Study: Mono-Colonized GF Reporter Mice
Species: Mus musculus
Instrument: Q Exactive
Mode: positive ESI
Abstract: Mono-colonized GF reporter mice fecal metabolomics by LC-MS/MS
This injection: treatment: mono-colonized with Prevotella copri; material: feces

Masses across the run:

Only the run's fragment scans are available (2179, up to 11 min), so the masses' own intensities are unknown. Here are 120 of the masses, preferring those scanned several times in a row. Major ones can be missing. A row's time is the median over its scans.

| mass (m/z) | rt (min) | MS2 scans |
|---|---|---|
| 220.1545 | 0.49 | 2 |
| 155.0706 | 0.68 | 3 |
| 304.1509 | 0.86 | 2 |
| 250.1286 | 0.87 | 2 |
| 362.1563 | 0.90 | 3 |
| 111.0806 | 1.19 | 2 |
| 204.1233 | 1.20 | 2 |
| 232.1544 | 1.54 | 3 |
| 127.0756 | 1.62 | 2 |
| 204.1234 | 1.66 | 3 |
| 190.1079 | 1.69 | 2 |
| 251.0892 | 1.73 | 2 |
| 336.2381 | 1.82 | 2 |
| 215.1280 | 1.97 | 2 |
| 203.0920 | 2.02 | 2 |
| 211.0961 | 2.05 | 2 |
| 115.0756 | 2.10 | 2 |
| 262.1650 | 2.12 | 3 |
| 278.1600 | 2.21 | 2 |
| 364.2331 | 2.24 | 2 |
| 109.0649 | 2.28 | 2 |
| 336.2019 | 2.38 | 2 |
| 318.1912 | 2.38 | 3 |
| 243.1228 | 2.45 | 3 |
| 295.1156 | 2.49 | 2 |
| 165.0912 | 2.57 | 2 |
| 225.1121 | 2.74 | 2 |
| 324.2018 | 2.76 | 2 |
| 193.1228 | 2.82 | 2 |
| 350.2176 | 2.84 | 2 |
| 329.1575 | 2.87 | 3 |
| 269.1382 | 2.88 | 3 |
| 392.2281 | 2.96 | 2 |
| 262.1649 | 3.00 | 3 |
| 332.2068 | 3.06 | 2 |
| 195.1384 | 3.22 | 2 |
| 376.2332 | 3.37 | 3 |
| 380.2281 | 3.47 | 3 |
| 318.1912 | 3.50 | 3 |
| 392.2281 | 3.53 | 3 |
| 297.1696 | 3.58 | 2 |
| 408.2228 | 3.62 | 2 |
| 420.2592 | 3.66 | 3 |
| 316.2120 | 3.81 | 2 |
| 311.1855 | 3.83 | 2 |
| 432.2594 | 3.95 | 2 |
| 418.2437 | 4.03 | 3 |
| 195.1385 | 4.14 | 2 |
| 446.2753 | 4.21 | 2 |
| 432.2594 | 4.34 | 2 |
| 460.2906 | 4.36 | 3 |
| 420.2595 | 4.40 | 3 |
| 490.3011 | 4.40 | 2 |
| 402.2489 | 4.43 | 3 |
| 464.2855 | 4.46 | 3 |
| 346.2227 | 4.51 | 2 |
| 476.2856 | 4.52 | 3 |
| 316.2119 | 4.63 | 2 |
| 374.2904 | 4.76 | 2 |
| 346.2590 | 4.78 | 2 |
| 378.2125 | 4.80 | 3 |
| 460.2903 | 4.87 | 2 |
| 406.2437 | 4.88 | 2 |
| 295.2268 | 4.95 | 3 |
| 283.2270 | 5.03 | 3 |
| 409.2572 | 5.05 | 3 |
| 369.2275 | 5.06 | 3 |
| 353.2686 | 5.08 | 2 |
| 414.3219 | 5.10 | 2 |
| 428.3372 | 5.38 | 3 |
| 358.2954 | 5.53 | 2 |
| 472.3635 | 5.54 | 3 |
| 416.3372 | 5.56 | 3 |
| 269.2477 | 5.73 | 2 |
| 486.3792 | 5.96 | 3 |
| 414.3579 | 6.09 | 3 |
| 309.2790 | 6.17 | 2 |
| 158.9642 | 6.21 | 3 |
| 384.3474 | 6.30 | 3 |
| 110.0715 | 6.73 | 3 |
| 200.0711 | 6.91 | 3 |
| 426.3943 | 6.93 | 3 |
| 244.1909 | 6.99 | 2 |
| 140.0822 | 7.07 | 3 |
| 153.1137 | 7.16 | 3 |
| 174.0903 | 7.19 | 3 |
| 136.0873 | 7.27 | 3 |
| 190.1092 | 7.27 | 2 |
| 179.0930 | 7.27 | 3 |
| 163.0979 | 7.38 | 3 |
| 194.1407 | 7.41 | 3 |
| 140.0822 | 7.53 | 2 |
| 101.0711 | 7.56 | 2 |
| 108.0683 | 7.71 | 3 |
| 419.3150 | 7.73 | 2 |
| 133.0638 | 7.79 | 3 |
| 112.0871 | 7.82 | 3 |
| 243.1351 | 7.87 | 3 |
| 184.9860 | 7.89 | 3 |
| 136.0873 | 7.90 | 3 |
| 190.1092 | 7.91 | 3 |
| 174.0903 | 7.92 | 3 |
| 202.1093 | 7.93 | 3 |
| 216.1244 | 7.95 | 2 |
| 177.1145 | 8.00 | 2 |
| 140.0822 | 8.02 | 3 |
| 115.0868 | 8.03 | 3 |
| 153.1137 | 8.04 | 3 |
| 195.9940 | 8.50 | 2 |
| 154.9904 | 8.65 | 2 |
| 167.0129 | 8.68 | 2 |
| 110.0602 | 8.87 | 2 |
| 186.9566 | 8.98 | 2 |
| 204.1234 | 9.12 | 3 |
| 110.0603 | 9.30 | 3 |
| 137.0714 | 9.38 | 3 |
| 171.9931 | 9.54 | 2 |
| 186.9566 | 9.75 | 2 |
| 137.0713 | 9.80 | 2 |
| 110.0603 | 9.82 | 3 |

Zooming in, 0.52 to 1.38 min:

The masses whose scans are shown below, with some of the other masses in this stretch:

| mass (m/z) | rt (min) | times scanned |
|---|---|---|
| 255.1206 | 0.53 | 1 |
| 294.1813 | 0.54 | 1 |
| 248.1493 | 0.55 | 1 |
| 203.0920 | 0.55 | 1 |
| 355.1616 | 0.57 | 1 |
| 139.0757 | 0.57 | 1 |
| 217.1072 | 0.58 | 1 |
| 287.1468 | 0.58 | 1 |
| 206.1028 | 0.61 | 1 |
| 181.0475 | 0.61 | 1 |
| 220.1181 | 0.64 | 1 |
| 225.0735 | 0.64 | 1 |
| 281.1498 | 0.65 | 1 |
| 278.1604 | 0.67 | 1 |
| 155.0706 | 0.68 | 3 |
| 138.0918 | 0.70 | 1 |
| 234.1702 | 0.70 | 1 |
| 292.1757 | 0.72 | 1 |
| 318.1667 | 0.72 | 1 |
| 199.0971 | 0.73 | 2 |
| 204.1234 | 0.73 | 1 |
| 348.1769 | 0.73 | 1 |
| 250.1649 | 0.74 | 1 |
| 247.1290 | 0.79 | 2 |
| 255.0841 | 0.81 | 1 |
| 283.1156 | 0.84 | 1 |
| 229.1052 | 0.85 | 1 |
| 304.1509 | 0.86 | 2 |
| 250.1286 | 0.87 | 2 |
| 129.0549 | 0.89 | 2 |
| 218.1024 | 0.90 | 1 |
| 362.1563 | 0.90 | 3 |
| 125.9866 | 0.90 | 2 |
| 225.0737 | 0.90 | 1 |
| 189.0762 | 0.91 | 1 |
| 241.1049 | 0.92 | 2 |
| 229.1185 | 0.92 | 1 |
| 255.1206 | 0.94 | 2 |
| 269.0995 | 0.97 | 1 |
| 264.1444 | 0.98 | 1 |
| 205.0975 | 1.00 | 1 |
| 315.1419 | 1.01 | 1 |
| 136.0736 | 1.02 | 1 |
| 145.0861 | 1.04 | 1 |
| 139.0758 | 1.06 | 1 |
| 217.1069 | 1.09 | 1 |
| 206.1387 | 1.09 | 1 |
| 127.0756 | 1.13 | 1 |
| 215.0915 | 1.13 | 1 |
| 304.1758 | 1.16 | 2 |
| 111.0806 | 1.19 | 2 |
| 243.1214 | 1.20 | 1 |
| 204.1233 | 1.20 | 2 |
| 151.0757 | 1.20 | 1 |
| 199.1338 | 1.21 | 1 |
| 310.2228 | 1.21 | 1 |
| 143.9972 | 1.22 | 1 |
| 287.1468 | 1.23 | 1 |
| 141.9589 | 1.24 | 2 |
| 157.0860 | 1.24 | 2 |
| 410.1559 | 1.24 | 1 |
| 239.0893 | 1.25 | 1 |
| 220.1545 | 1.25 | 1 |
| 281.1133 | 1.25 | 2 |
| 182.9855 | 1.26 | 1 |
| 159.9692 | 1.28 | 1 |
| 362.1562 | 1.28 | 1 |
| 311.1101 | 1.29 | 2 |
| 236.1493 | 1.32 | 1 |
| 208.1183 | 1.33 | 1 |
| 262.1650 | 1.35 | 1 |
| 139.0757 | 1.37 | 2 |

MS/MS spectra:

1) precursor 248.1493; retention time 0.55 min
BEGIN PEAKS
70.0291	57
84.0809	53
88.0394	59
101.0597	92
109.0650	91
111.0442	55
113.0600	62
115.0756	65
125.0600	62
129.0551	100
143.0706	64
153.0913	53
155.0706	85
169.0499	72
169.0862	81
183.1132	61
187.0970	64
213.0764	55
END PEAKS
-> Tentative composition C11H22NO5+. Confidence 0.72.
Fragment ions:
- 101.0597 C5H9O2+
- 109.0650 C7H9O+
- 111.0442 C6H7O2+
- 113.0600 C6H9O2+
- 115.0756 C6H11O2+
- 125.0600 C7H9O2+
- 129.0551 C6H9O3+
- 143.0706 C7H11O3+
- 153.0913 C9H13O2+
- 155.0706 C8H11O3+
- 169.0862 C9H13O3+
- 187.0970 C9H15O4+ (C2H7NO lost)

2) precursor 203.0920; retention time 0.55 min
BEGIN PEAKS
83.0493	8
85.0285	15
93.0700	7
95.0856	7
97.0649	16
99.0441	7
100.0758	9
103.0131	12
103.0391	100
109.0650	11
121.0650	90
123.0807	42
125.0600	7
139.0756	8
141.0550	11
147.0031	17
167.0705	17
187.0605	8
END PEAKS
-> Tentative composition C9H15O5+. Confidence 0.52.
Fragment ions:
- 83.0493 C5H7O+
- 85.0285 C4H5O2+
- 93.0700 C7H9+
- 95.0856 C7H11+
- 97.0649 C6H9O+
- 99.0441 C5H7O2+
- 103.0391 C4H7O3+
- 109.0650 C7H9O+ (C2H6O4 lost)
- 121.0650 C8H9O+
- 125.0600 C7H9O2+ (C2H6O3 lost)
- 139.0756 C8H11O2+ (CH2O2 + H2O lost)
- 141.0550 C7H9O3+ (C2H6O2 lost)
- 167.0705 C9H11O3+ (2 H2O lost)
- 187.0605 C8H11O5+ (CH4 lost)

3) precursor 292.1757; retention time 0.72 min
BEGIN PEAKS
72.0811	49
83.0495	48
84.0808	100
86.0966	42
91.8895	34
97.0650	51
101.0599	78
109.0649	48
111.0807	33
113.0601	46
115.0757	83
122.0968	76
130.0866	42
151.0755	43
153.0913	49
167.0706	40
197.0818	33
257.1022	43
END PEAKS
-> Formula candidates: C13H26NO6+, score 0.71. If C13H26NO6+: assigned ions: 197.0818 C10H13O4+, 153.0913 C9H13O2+, 151.0755 C9H11O2+, 115.0757 C6H11O2+, 113.0601 C6H9O2+, 111.0807 C7H11O+, 109.0649 C7H9O+, 101.0599 C5H9O2+, 97.0650 C6H9O+, 83.0495 C5H7O+.

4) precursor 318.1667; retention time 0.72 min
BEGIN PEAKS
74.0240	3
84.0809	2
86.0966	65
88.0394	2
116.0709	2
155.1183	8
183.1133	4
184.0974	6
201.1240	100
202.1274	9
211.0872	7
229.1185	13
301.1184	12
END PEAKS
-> Likely formula C13H23N3O6 ([M+H]+, ion C13H24N3O6+). Confidence 1.00.
Fragment ions:
- 86.0966 C5H12N+
- 155.1183 C8H15N2O+
- 184.0974 C9H14NO3+
- 201.1240 C9H17N2O3+
- 229.1185 C10H17N2O4+ (C3H7NO2 lost)
Chance of each structure for C13H23N3O6 [M+H]+:
- Asp-Ile-Ala, CCC(C)C(NC(=O)C(N)CC(=O)O)C(=O)NC(C)C(=O)O: 0.16
- Leu-Asp-Ala, CC(C)CC(N)C(=O)NC(CC(=O)O)C(=O)NC(C)C(=O)O: 0.09
- Asp-Leu-Ala, CC(C)CC(NC(=O)C(N)CC(=O)O)C(=O)NC(C)C(=O)O: 0.07
- Ile-Asp-Ala, CCC(C)C(N)C(=O)NC(CC(=O)O)C(=O)NC(C)C(=O)O: 0.04
- other: 0.64

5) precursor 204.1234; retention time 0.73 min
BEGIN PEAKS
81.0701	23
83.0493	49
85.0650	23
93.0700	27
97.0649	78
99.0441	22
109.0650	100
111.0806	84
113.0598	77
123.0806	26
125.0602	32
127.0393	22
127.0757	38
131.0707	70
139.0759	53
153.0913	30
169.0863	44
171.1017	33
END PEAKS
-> Ion formula C9H18NO4+; adduct and structure open. Confidence 0.91.
Fragment ions:
- 81.0701 C6H9+
- 83.0493 C5H7O+
- 85.0650 C5H9O+
- 93.0700 C7H9+
- 97.0649 C6H9O+
- 99.0441 C5H7O2+
- 109.0650 C7H9O+
- 111.0806 C7H11O+ (C2H7NO3 lost)
- 113.0598 C6H9O2+ (C3H9NO2 lost)
- 125.0602 C7H9O2+
- 127.0393 C6H7O3+
- 127.0757 C7H11O2+ (C2H7NO2 lost)
- 131.0707 C6H11O3+ (C3H7NO lost)
- 139.0759 C8H11O2+
- 169.0863 C9H13O3+ (H2O + NH3 lost)

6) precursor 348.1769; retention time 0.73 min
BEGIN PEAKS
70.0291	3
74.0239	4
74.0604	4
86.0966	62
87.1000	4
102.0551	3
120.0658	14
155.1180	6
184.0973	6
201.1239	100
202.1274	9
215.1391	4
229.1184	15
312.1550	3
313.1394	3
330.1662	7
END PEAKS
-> Likely formula C14H25N3O7 ([M+H]+, ion C14H26N3O7+). Confidence 1.00.
Fragment ions:
- 74.0604 C3H8NO+
- 86.0966 C5H12N+
- 120.0658 C4H10NO3+
- 155.1180 C8H15N2O+
- 184.0973 C9H14NO3+
- 201.1239 C9H17N2O3+
- 215.1391 C10H19N2O3+
- 229.1184 C10H17N2O4+
- 330.1662 C14H24N3O6+ (H2O lost)
Chance of each structure for C14H25N3O7 [M+H]+:
- Asp-Leu-Thr, CC(C)CC(NC(=O)C(N)CC(=O)O)C(=O)NC(C(=O)O)C(C)O: 0.20
- Asp-Ile-Thr, CCC(C)C(NC(=O)C(N)CC(=O)O)C(=O)NC(C(=O)O)C(C)O: 0.13
- other: 0.67

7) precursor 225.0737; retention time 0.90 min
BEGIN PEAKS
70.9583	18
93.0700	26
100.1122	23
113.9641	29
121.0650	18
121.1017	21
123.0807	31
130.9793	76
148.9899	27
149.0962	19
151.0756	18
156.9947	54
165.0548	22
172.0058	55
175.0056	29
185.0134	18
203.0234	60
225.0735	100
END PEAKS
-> Tentative composition C9H14NaO5+. Another ion of the same compound would help confirm this. Much of the strong signal is not assigned to this ion.

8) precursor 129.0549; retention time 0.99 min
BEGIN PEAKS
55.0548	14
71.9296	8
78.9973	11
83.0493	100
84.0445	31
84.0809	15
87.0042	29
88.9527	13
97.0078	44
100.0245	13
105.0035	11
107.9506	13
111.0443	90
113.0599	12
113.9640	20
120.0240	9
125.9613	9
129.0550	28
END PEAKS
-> Losses from the precursor: H2O to 111.0443, CH2O2 to 83.0493, C2H2O3 to 55.0548. Fragments with one fitting formula: 113.0599 C6H9O2+, 111.0443 C6H7O2+, 84.0445 C4H6NO+, 83.0493 C5H7O+, 55.0548 C4H7+. Often a marker: 84.0445 (glutamate or glutamine fragment); isomers are possible.

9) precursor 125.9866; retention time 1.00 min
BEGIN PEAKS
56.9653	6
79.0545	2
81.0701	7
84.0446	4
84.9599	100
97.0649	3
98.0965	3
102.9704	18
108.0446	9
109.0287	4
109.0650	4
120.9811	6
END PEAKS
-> Reads as calcium adduct ion (CaC3H4NO2+). Confidence 0.65.

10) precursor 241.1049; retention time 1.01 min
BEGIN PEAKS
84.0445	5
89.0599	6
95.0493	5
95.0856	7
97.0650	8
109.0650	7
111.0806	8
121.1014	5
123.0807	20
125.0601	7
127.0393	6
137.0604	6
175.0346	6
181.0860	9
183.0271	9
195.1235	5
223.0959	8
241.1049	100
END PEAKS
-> Fragments with one fitting formula: 111.0806 C7H11O+, 97.0650 C6H9O+, 95.0856 C7H11+, 89.0599 C4H9O2+, 84.0445 C4H6NO+. Often a marker: 89.0599 (polyethylene glycol unit), 84.0445 (glutamate or glutamine fragment); isomers are possible.

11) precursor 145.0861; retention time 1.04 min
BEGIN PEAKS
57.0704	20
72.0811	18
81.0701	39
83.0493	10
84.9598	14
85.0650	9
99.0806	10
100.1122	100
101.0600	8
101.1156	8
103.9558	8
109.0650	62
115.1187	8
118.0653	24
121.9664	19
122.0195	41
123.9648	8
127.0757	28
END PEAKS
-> Likely formula C7H12O3 ([M+H]+, ion C7H13O3+). Much of the strong signal is not assigned to this ion.

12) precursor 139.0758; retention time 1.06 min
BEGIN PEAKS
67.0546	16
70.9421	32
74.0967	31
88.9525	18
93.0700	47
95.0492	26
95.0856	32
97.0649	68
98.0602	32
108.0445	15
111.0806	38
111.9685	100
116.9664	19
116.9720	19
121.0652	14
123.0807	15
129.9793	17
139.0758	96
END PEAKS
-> Ion formula C8H11O2+; adduct and structure open.

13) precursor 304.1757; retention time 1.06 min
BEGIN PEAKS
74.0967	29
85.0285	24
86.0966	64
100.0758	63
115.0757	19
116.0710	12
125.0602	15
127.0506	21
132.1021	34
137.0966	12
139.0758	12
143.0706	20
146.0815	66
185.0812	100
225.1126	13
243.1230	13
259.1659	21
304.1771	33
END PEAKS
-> A weak lead: CAR 7:1;O2, C14H25NO6, [M+H]+. This scan alone may not settle the call. Confidence 0.68.
Fragment ions:
- 74.0967 C4H12N+
- 85.0285 C4H5O2+
- 86.0966 C5H12N+
- 100.0758 C5H10NO+
- 115.0757 C6H11O2+
- 116.0710 C5H10NO2+
- 125.0602 C7H9O2+
- 132.1021 C6H14NO2+
- 139.0758 C8H11O2+
- 143.0706 C7H11O3+
- 146.0815 C6H12NO3+
- 185.0812 C9H13O4+
- 225.1126 C12H17O4+
- 243.1230 C12H19O5+ (C2H7NO lost)
- 304.1771 C14H26NO6+ precursor

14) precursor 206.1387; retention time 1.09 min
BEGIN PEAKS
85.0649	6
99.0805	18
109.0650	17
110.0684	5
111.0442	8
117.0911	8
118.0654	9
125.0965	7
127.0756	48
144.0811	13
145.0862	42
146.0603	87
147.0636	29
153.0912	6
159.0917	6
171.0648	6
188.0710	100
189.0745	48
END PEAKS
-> Tentative composition C9H20NO4+. Much of the strong signal is not assigned to this ion.

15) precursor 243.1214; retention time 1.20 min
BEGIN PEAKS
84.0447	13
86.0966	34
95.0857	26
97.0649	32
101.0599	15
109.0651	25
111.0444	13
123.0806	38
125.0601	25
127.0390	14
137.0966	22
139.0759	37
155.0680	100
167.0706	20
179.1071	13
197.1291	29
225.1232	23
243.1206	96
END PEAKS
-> Fragments with one fitting formula: 139.0759 C8H11O2+, 127.0390 C6H7O3+, 125.0601 C7H9O2+, 111.0444 C6H7O2+, 109.0651 C7H9O+, 101.0599 C5H9O2+, 97.0649 C6H9O+, 95.0857 C7H11+, 86.0966 C5H12N+, 84.0447 C4H6NO+. Often a marker: 86.0966 (leucine or isoleucine immonium); isomers are possible.

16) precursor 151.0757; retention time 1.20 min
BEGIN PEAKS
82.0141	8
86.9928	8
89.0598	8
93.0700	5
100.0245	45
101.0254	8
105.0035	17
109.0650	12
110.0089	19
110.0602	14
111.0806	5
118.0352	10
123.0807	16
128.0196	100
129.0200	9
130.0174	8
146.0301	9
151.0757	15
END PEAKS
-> Ion formula C9H11O2+; adduct and structure open. Much of the strong signal is not assigned to this ion.

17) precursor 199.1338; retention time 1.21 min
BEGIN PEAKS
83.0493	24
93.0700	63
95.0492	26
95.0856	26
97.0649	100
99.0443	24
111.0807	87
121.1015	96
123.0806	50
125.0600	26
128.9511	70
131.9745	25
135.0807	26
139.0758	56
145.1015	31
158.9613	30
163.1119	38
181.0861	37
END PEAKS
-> Tentative composition C11H19O3+. Confidence 0.77.
Fragment ions:
- 83.0493 C5H7O+
- 93.0700 C7H9+
- 95.0492 C6H7O+
- 95.0856 C7H11+
- 97.0649 C6H9O+
- 99.0443 C5H7O2+
- 111.0807 C7H11O+ (C4H8O2 lost)
- 125.0600 C7H9O2+ (C4H10O lost)
- 135.0807 C9H11O+
- 139.0758 C8H11O2+ (C3H8O lost)
- 145.1015 C11H13+ (3 H2O lost)
- 163.1119 C11H15O+ (2 H2O lost)

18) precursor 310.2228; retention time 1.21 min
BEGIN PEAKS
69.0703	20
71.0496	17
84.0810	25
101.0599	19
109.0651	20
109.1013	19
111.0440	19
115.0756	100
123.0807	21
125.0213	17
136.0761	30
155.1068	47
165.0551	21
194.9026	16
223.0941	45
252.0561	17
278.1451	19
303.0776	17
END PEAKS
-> Tentative composition C14H32NO6+. This spectrum alone may not be enough to confirm it. Confidence 0.73.
Fragment ions:
- 69.0703 C5H9+
- 71.0496 C4H7O+
- 101.0599 C5H9O2+
- 109.0651 C7H9O+
- 109.1013 C8H13+
- 111.0440 C6H7O2+
- 115.0756 C6H11O2+
- 155.1068 C9H15O2+

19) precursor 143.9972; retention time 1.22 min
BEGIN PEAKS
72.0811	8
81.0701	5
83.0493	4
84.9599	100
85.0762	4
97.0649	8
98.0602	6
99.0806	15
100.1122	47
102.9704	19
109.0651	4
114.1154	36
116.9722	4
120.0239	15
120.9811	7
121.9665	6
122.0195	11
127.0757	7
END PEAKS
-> No annotation.

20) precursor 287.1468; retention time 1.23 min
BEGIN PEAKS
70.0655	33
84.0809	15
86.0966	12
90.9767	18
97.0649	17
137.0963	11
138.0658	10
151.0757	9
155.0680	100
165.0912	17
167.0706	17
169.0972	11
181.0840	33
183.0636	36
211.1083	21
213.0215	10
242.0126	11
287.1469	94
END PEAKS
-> Fragments with one fitting formula: 169.0972 C8H13N2O2+, 138.0658 C6H8N3O+, 97.0649 C6H9O+, 86.0966 C5H12N+, 84.0809 C5H10N+, 70.0655 C4H8N+. Often a marker: 70.0655 (proline immonium); isomers are possible.

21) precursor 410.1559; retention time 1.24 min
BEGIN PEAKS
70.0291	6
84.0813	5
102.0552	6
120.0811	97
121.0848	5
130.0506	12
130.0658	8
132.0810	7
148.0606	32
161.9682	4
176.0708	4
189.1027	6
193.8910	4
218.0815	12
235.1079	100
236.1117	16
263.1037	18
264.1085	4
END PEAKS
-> [M+H]+ of C18H23N3O8; a weak lead is Asp-Phe-Glu, NC(CC(=O)O)C(=O)NC(Cc1ccccc1)C(=O)NC(CCC(=O)O)C(=O)O or something close to it. Confidence 0.62.
Fragment ions:
- 70.0291 C3H4NO+
- 84.0813 C5H10N+
- 102.0552 C4H8NO2+
- 120.0811 C8H10N+
- 130.0506 C5H8NO3+
- 130.0658 C9H8N+
- 132.0810 C9H10N+
- 148.0606 C5H10NO4+
- 176.0708 C10H10NO2+
- 189.1027 C11H13N2O+
- 218.0815 C12H12NO3+
- 235.1079 C12H15N2O3+
- 263.1037 C13H15N2O4+

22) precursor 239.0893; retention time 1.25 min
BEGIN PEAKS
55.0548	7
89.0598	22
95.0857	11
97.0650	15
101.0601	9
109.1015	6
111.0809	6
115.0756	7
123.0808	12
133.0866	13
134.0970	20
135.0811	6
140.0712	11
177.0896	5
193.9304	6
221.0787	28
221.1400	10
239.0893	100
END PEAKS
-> Losses from the precursor: H2O to 221.0787. Fragments with one fitting formula: 134.0970 C9H12N+, 133.0866 C6H13O3+, 115.0756 C6H11O2+, 111.0809 C7H11O+, 109.1015 C8H13+, 101.0601 C5H9O2+, 97.0650 C6H9O+, 95.0857 C7H11+, 89.0598 C4H9O2+, 55.0548 C4H7+. Often a marker: 133.0866 (polyethylene glycol unit), 89.0598 (polyethylene glycol unit); isomers are possible.

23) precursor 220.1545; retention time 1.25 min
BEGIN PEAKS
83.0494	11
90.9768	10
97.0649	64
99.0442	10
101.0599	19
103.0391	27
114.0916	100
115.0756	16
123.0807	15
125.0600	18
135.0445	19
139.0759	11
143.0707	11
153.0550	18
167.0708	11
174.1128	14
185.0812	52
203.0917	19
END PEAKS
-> Tentative composition C10H22NO4+. Confidence 0.87.
Fragment ions:
- 83.0494 C5H7O+
- 97.0649 C6H9O+
- 99.0442 C5H7O2+
- 101.0599 C5H9O2+
- 103.0391 C4H7O3+
- 114.0916 C6H12NO+
- 115.0756 C6H11O2+
- 125.0600 C7H9O2+
- 139.0759 C8H11O2+
- 143.0707 C7H11O3+
- 174.1128 C8H16NO3+ (C2H6O lost)

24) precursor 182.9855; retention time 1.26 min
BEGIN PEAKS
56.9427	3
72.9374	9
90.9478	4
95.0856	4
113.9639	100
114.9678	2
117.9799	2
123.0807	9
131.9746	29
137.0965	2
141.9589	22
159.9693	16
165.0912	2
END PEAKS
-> Likely inorganic or metal-containing ion. Confidence 0.80.

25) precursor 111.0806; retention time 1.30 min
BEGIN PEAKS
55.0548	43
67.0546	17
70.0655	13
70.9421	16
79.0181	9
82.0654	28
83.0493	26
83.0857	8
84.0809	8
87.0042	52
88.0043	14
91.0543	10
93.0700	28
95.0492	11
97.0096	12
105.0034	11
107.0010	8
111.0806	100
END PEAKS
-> Losses from the precursor: H2O to 93.0700, CO to 83.0857, C2H4 to 83.0493. Fragments with one fitting formula: 95.0492 C6H7O+, 93.0700 C7H9+, 83.0857 C6H11+, 83.0493 C5H7O+, 82.0654 C5H8N+, 70.0655 C4H8N+, 67.0546 C5H7+, 55.0548 C4H7+. Often a marker: 70.0655 (proline immonium); isomers are possible.

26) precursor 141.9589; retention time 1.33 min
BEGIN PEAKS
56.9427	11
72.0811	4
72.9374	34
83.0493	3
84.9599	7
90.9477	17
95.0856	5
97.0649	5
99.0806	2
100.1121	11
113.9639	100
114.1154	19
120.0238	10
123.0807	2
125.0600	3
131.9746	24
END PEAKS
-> Likely inorganic or metal-containing ion. Confidence 0.80.

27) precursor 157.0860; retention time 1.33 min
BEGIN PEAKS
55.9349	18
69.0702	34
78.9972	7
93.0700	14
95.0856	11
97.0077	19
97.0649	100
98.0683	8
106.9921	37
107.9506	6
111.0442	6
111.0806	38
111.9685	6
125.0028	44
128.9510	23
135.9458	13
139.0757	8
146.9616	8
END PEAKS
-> Likely formula C8H12O3 ([M+H]+, ion C8H13O3+). Confidence 0.75.
Fragment ions:
- 69.0702 C5H9+ (C3H4O3 lost)
- 93.0700 C7H9+ (CH2O2 + H2O lost)
- 95.0856 C7H11+ (CH2O3 lost)
- 97.0649 C6H9O+ (C2H4O2 lost)
- 111.0442 C6H7O2+ (C2H6O lost)
- 111.0806 C7H11O+ (CH2O2 lost)
- 139.0757 C8H11O2+ (H2O lost)

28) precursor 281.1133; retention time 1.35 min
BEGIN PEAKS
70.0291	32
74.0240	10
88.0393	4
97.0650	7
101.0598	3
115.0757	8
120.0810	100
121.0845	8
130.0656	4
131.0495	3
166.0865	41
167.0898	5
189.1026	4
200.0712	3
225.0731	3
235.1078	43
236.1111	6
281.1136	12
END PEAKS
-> Tentatively beta-aspartyl-phenylalanine, NC(CC(=O)NC(Cc1ccccc1)C(=O)O)C(=O)O (C13H16N2O5, [M+H]+). Confidence 0.61.
Fragment ions:
- 70.0291 C3H4NO+
- 74.0240 C2H4NO2+
- 88.0393 C3H6NO2+
- 97.0650 C6H9O+
- 115.0757 C6H11O2+
- 120.0810 C8H10N+
- 130.0656 C9H8N+
- 166.0865 C9H12NO2+
- 189.1026 C11H13N2O+ (C2H4O4 lost)
- 235.1078 C12H15N2O3+ (CH2O2 lost)
- 281.1136 C13H17N2O5+ precursor
Chance of each structure for C13H16N2O5 [M+H]+:
- beta-aspartyl-phenylalanine, NC(CC(=O)NC(Cc1ccccc1)C(=O)O)C(=O)O: 0.61
- Asp-Phe, NC(CC(=O)O)C(=O)NC(Cc1ccccc1)C(=O)O: 0.05
- other: 0.34

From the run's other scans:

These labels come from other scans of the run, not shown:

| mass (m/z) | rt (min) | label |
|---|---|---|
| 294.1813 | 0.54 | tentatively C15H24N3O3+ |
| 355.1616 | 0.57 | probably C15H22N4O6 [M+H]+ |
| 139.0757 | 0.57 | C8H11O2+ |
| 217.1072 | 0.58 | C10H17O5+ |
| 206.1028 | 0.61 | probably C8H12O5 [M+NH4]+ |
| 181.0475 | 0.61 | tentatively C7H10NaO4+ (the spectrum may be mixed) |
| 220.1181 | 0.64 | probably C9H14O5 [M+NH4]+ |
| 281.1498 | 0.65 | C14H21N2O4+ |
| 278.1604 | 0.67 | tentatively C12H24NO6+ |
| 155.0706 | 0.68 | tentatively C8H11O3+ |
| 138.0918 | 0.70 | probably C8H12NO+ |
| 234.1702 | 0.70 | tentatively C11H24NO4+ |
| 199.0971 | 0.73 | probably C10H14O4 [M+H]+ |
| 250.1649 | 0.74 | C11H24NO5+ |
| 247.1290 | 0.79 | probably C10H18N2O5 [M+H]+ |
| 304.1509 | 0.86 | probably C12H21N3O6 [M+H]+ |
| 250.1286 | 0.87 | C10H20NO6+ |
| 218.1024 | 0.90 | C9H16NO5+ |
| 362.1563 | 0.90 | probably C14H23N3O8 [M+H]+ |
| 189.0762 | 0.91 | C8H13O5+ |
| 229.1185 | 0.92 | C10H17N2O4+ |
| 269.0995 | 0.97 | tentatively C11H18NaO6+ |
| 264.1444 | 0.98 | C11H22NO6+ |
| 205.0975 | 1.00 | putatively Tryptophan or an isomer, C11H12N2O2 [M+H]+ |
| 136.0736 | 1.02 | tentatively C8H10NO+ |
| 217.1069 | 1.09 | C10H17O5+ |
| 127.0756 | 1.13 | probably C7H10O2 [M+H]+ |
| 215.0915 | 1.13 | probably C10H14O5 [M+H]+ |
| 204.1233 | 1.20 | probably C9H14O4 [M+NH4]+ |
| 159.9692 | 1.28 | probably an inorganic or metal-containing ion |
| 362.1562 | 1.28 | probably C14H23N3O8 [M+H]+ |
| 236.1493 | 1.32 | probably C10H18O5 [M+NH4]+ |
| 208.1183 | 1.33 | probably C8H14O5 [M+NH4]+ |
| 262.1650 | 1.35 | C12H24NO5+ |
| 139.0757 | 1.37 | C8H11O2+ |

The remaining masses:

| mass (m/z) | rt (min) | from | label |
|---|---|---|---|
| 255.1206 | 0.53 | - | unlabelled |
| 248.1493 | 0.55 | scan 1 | tentatively C11H22NO5+ |
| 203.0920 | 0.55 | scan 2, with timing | probably [M+H]+ of the molecule that gives 220.1181 (C9H14O5) |
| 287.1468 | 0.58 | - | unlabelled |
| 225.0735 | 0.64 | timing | probably [M+Na]+ of the molecule that gives 220.1181 (C9H14O5) |
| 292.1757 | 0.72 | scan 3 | unlabelled |
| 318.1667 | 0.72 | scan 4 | probably C13H23N3O6 [M+H]+ |
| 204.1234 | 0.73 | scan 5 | C9H18NO4+ |
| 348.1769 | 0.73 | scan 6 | probably C14H25N3O7 [M+H]+ |
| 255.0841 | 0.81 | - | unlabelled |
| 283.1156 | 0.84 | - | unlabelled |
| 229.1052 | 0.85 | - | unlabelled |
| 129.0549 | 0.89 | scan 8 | unlabelled |
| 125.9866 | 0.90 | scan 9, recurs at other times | probably a calcium adduct ion (perhaps background, or a peak's tail) |
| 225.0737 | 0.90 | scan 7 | tentatively C9H14NaO5+ (the spectrum may be mixed) |
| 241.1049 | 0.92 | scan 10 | unlabelled |
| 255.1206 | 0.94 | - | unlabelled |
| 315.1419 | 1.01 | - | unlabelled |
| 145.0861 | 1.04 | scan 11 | probably C7H12O3 [M+H]+ (the spectrum may be mixed) |
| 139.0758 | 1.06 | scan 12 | probably C8H11O2+ |
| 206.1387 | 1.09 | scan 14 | tentatively C9H20NO4+ (the spectrum may be mixed) |
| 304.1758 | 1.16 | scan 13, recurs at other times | tentatively CAR 7:1;O2, C14H25NO6 [M+H]+ (perhaps background, or a peak's tail) |
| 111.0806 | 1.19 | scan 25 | unlabelled |
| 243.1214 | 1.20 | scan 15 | unlabelled |
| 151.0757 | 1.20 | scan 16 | probably C9H11O2+ (the spectrum may be mixed) |
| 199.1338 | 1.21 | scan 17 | tentatively C11H19O3+ |
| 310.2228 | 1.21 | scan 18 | tentatively C14H32NO6+ |
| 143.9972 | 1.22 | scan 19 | unlabelled |
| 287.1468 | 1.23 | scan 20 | unlabelled |
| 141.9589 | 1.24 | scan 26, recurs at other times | probably an inorganic or metal-containing ion (perhaps background, or a peak's tail) |
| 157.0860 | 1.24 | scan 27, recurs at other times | probably C8H12O3 [M+H]+ (perhaps background, or a peak's tail) |
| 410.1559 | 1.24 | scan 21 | tentatively Asp-Phe-Glu or an isomer, C18H23N3O8 [M+H]+ |
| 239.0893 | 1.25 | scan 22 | unlabelled |
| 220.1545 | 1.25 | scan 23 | tentatively C10H22NO4+ |
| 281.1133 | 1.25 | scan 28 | tentatively beta-aspartyl-phenylalanine, C13H16N2O5 [M+H]+ |
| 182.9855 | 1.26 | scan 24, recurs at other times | probably an inorganic or metal-containing ion (perhaps background, or a peak's tail) |
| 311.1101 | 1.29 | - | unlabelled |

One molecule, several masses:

- At 0.64 min, 3 masses probably come from one molecule, C9H14O5: 220.1181 [M+NH4]+, 203.0920 [M+H]+ and 225.0735 [M+Na]+.